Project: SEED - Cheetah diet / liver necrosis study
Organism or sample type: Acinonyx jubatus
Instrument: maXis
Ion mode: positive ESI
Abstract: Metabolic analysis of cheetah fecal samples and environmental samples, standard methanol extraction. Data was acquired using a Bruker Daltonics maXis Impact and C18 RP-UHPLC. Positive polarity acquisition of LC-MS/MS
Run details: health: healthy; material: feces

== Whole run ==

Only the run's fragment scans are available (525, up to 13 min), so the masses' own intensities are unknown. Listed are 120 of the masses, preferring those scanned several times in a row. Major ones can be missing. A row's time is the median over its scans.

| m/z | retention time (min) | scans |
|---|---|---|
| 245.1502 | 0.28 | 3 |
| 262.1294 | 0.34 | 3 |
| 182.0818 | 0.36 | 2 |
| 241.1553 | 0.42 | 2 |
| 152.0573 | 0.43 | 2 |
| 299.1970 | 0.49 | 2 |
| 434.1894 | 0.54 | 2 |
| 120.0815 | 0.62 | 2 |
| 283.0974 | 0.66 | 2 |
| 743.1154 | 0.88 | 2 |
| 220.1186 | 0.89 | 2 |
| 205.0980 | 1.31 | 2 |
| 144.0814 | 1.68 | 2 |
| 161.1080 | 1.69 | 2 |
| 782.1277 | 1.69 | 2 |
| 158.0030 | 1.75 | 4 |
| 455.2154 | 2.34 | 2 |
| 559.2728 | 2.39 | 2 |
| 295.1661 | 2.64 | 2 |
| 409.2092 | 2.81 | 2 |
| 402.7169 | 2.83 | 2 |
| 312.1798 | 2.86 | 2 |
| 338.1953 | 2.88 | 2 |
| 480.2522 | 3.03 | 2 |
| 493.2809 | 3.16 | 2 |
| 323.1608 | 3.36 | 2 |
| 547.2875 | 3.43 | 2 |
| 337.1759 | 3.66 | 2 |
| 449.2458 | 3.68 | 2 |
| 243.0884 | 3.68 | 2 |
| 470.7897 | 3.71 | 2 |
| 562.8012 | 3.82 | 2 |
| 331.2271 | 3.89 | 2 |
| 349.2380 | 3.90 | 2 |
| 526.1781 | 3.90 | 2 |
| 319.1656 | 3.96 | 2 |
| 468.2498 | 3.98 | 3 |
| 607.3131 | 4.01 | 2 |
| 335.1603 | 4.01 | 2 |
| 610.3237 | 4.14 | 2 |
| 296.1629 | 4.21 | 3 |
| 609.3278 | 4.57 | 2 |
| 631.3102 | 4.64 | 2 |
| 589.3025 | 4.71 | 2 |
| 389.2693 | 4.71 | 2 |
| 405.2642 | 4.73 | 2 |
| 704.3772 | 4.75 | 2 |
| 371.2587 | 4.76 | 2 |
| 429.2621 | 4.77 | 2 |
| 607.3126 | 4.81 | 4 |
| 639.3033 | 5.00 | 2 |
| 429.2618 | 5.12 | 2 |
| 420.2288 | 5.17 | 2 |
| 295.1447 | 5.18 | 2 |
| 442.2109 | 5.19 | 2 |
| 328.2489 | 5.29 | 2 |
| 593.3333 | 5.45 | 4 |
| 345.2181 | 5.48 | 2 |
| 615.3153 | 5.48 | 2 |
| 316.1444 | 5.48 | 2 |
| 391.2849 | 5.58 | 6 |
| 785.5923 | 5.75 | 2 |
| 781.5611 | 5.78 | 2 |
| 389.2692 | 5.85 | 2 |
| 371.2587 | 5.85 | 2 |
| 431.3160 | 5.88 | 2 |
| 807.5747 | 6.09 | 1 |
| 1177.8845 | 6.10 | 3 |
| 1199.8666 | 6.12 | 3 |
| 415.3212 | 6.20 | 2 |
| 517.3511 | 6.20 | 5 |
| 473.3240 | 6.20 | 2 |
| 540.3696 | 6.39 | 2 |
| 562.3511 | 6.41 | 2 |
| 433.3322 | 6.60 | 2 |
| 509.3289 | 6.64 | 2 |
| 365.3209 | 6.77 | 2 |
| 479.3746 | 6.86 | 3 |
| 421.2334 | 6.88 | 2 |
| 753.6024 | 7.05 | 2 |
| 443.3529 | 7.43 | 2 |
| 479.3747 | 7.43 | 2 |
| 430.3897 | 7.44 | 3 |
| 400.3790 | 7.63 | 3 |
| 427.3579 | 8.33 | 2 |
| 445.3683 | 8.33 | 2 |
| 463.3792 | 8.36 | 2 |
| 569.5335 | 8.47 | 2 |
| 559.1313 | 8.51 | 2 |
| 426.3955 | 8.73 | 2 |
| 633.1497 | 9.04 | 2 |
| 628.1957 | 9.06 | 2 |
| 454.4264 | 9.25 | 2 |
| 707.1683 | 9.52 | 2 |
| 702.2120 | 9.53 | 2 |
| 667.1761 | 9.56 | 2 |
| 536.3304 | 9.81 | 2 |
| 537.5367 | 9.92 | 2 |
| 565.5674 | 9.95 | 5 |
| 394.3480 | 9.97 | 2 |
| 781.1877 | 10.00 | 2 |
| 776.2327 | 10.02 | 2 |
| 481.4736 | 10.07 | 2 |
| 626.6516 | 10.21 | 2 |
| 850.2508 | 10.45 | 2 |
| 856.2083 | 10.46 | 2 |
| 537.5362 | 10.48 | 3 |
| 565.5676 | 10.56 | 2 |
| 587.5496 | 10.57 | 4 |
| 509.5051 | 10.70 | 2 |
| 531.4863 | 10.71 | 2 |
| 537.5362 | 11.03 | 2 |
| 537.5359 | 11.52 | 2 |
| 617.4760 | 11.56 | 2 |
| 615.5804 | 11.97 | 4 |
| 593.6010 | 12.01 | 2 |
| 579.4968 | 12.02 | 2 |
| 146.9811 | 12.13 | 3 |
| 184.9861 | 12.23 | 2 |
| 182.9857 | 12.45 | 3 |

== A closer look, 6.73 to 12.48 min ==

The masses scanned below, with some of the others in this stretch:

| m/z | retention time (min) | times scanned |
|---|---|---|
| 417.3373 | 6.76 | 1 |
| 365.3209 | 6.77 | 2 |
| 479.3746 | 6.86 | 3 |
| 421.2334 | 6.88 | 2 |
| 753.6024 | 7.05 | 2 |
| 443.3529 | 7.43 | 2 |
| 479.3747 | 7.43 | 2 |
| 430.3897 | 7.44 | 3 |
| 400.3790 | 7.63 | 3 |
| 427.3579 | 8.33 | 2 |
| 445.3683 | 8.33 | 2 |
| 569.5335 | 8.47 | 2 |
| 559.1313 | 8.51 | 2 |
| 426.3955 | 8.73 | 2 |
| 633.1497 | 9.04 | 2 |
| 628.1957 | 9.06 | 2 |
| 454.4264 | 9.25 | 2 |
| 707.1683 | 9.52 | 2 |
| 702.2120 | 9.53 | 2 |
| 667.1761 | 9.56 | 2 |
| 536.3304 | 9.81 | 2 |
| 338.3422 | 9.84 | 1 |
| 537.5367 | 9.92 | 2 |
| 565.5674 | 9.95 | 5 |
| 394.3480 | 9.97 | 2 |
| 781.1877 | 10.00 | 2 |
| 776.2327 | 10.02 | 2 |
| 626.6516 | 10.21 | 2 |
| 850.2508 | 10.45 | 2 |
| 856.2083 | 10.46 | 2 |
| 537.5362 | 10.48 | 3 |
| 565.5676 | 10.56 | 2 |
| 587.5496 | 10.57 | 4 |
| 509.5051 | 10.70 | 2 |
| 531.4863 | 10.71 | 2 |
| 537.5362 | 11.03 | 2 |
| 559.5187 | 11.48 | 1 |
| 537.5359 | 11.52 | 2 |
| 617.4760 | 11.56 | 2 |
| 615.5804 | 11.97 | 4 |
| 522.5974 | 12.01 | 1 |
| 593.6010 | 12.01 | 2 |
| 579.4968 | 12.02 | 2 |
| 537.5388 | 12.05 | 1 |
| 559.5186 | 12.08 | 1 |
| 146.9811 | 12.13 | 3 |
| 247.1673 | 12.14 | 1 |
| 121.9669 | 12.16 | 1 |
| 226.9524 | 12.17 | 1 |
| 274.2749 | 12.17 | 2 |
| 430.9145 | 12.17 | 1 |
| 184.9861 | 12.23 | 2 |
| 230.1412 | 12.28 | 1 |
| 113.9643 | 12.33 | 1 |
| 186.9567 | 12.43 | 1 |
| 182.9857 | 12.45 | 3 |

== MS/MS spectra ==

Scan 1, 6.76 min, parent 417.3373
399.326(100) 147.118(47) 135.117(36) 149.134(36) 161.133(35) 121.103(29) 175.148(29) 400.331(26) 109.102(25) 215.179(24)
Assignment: Best ion formula, uncertain: C27H45O3+. Another ion of the same compound would help confirm this.
Annotated peaks:
175.148 C13H19+
161.133 C12H17+
147.118 C11H15+
135.117 C10H15+
109.102 C8H13+

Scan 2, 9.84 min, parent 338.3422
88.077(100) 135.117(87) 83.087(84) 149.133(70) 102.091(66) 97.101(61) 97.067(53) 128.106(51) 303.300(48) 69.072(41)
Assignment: Composition C22H44NO+; not identified further. This scan alone may not settle the call.
Annotated peaks:
149.133 C11H17+
135.117 C10H15+
102.091 C5H12NO+
97.101 C7H13+
83.087 C6H11+

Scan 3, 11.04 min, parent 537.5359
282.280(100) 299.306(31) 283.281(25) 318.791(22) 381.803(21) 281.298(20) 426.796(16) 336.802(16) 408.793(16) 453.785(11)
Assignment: [M+H]+ of C34H68N2O2; a weak lead is N-[2-(hexadecanoylamino)ethyl]hexadecanamide, CCCCCCCCCCCCCCCC(=O)NCCNC(=O)CCCCCCCCCCCCCCC or something close to it.

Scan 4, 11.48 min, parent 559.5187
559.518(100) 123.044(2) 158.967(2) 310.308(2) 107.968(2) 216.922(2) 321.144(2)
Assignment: Reads as inorganic or metal-containing ion. This scan alone may not settle the call.

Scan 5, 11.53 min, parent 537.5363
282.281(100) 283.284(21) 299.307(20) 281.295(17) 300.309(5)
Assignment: [M+H]+ of C34H68N2O2; a weak lead is N-[2-(hexadecanoylamino)ethyl]hexadecanamide, CCCCCCCCCCCCCCCC(=O)NCCNC(=O)CCCCCCCCCCCCCCC or something close to it. Class: Fatty Acyls.
Annotated peaks:
299.307 C18H39N2O+
282.281 C18H36NO+
281.295 C18H37N2+

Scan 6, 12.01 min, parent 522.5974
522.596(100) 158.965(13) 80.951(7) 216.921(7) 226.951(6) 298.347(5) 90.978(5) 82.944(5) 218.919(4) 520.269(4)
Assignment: Reads as inorganic or metal-containing ion.

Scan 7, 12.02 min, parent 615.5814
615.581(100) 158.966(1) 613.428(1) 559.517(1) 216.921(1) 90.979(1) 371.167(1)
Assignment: Composition C38H76N2NaO2+; not identified further. Another ion of the same compound would help confirm this.

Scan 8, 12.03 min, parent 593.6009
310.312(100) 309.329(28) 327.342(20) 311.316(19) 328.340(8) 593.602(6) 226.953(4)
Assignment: Best ion formula, uncertain: C38H77N2O2+. This spectrum alone may not be enough to confirm it.
Possible structures for C38H76N2O2 [M+H]+ (probability):
CCCCCCCCCCCCCCCCCC(=O)NCCNC(=O)CCCCCCCCCCCCCCCCC: 45%
N-(2-aminoethyl)-N-octadecanoyloctadecanamide, CCCCCCCCCCCCCCCCCC(=O)N(CCN)C(=O)CCCCCCCCCCCCCCCCC: 3%
none of these: 52%
Annotated peaks:
593.602 precursor
310.312 C20H40NO+
309.329 C20H41N2+

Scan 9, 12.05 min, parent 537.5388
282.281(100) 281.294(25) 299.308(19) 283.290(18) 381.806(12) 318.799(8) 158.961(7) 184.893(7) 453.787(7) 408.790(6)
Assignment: Best ion formula, uncertain: C34H69N2O2+. This scan alone may not settle the call.
Possible structures for C34H68N2O2 [M+H]+ (probability):
N-[2-(hexadecanoylamino)ethyl]hexadecanamide, CCCCCCCCCCCCCCCC(=O)NCCNC(=O)CCCCCCCCCCCCCCC: 28%
none of these: 72%
Annotated peaks:
299.308 C18H39N2O+
282.281 C18H36NO+

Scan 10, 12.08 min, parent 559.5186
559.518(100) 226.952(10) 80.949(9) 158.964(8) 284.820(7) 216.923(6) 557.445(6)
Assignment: Reads as inorganic or metal-containing ion.

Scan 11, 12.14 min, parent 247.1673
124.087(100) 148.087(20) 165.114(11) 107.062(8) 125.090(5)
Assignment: Best ion formula, uncertain: C12H19N6+.
Annotated peaks:
165.114 C8H13N4+
148.087 C8H10N3+
124.087 C6H10N3+
107.062 C6H7N2+

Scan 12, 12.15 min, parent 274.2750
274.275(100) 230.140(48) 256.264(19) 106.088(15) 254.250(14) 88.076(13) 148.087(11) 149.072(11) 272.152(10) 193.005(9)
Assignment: Composition C16H36NO2+; not identified further. This scan alone may not settle the call.

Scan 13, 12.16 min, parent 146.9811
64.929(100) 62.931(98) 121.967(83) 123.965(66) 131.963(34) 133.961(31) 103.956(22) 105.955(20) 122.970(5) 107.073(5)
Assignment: Reads as inorganic or metal-containing ion.

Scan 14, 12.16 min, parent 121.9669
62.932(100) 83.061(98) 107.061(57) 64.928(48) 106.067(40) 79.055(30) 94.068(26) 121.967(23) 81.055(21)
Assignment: Reads as inorganic or metal-containing ion. This scan alone may not settle the call.

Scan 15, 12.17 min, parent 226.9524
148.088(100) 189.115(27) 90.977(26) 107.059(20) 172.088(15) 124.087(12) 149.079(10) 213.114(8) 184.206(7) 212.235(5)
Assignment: Reads as salt cluster ion. This scan alone may not settle the call.

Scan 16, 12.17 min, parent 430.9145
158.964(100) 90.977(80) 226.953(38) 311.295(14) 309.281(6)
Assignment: Reads as salt cluster ion.

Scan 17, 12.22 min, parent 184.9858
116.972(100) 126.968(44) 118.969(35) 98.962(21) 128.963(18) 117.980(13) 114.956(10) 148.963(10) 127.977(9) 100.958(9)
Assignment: Reads as inorganic or metal-containing ion.

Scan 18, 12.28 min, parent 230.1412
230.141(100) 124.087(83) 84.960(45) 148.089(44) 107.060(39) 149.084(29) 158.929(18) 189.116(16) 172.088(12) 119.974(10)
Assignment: Best ion formula, uncertain: C12H16N5+. This scan alone may not settle the call.
Annotated peaks:
230.141 precursor
172.088 C10H10N3+
149.084 C7H9N4+
124.087 C6H10N3+
107.060 C6H7N2+

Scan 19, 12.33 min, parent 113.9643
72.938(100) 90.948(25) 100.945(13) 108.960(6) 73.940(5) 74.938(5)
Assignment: Reads as inorganic or metal-containing ion.

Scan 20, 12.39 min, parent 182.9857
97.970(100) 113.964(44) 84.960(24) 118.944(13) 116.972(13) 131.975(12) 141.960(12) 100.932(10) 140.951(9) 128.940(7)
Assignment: Reads as inorganic or metal-containing ion.

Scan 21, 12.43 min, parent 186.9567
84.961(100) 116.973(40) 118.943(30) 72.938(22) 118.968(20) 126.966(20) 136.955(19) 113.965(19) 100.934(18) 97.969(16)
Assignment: Reads as inorganic or metal-containing ion.

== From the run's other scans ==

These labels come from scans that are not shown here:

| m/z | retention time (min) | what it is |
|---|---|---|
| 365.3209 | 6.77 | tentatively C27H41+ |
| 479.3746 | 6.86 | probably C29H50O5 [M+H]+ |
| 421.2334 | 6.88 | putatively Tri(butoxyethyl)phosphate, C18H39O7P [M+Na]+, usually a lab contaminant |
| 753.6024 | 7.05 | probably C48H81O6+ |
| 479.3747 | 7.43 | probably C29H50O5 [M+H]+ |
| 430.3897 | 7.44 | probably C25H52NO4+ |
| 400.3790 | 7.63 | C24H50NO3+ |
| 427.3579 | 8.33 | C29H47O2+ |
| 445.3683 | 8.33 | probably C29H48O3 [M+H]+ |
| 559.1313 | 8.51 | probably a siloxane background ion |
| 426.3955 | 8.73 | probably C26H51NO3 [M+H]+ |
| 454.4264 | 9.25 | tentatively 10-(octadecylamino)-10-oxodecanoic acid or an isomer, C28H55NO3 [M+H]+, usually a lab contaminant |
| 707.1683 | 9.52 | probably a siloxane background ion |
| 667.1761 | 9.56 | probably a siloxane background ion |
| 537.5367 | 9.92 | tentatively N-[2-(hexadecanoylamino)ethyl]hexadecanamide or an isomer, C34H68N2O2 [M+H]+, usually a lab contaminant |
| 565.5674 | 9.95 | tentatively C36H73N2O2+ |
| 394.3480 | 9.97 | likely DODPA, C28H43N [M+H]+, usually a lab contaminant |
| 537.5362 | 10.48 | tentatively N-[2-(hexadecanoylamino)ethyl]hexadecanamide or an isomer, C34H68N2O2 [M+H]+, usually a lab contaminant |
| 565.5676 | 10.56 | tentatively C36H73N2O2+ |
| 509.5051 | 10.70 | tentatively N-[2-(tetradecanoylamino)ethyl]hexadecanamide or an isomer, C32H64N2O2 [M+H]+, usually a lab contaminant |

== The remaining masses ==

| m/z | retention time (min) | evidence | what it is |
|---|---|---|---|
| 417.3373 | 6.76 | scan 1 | tentatively C27H45O3+ |
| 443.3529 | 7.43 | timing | probably [M+H-2H2O]+ of the molecule that gives 479.3747 (C29H50O5) |
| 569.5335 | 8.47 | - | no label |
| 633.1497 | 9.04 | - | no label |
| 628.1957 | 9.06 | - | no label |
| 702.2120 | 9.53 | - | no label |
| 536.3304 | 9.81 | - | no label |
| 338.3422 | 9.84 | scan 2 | probably C22H44NO+ |
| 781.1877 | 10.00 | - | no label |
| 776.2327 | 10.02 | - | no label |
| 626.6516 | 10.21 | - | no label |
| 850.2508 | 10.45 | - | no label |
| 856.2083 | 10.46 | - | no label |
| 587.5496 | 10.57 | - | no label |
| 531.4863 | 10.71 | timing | probably [M+Na]+ of the molecule that gives 509.5051 (C32H64N2O2), usually a lab contaminant |
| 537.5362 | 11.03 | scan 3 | tentatively N-[2-(hexadecanoylamino)ethyl]hexadecanamide or an isomer, C34H68N2O2 [M+H]+, usually a lab contaminant |
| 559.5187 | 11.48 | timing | probably [M+Na]+ of the molecule that gives 537.5359 (tentatively N-[2-(hexadecanoylamino)ethyl]hexadecanamide or an isomer), usually a lab contaminant |
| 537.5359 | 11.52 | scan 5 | tentatively N-[2-(hexadecanoylamino)ethyl]hexadecanamide or an isomer, C34H68N2O2 [M+H]+, usually a lab contaminant |
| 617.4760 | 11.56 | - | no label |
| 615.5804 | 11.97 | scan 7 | probably C38H76N2NaO2+ |
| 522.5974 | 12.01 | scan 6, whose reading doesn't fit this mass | no label |
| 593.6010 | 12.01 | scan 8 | tentatively C38H77N2O2+ |
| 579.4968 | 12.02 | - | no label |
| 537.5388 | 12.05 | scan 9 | tentatively C34H69N2O2+ |
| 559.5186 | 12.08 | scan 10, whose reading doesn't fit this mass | no label |
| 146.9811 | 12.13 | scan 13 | probably an inorganic or metal-containing ion |
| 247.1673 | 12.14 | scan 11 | tentatively C12H19N6+ |
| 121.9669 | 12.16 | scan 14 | probably an inorganic or metal-containing ion |
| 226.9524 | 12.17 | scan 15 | probably a salt cluster ion |
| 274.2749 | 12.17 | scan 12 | probably C16H36NO2+ |
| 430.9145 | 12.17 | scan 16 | probably a salt cluster ion |
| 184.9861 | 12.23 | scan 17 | probably an inorganic or metal-containing ion |
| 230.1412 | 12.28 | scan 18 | tentatively C12H16N5+ |
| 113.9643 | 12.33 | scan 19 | probably an inorganic or metal-containing ion |
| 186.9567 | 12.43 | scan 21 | probably an inorganic or metal-containing ion |
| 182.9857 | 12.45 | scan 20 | probably an inorganic or metal-containing ion |

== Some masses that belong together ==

- At 7.43 min, 2 masses probably come from one molecule, C29H50O5: 479.3747 [M+H]+ and 443.3529 [M+H-2H2O]+.
- At 10.70 min, 2 masses probably come from one molecule, tentatively N-[2-(tetradecanoylamino)ethyl]hexadecanamide or an isomer (C32H64N2O2), usually a lab contaminant: 509.5051 [M+H]+ and 531.4863 [M+Na]+.
- At 11.52 min, 2 masses probably come from one molecule, tentatively N-[2-(hexadecanoylamino)ethyl]hexadecanamide or an isomer (C34H68N2O2), usually a lab contaminant: 537.5359 [M+H]+ and 559.5187 [M+Na]+.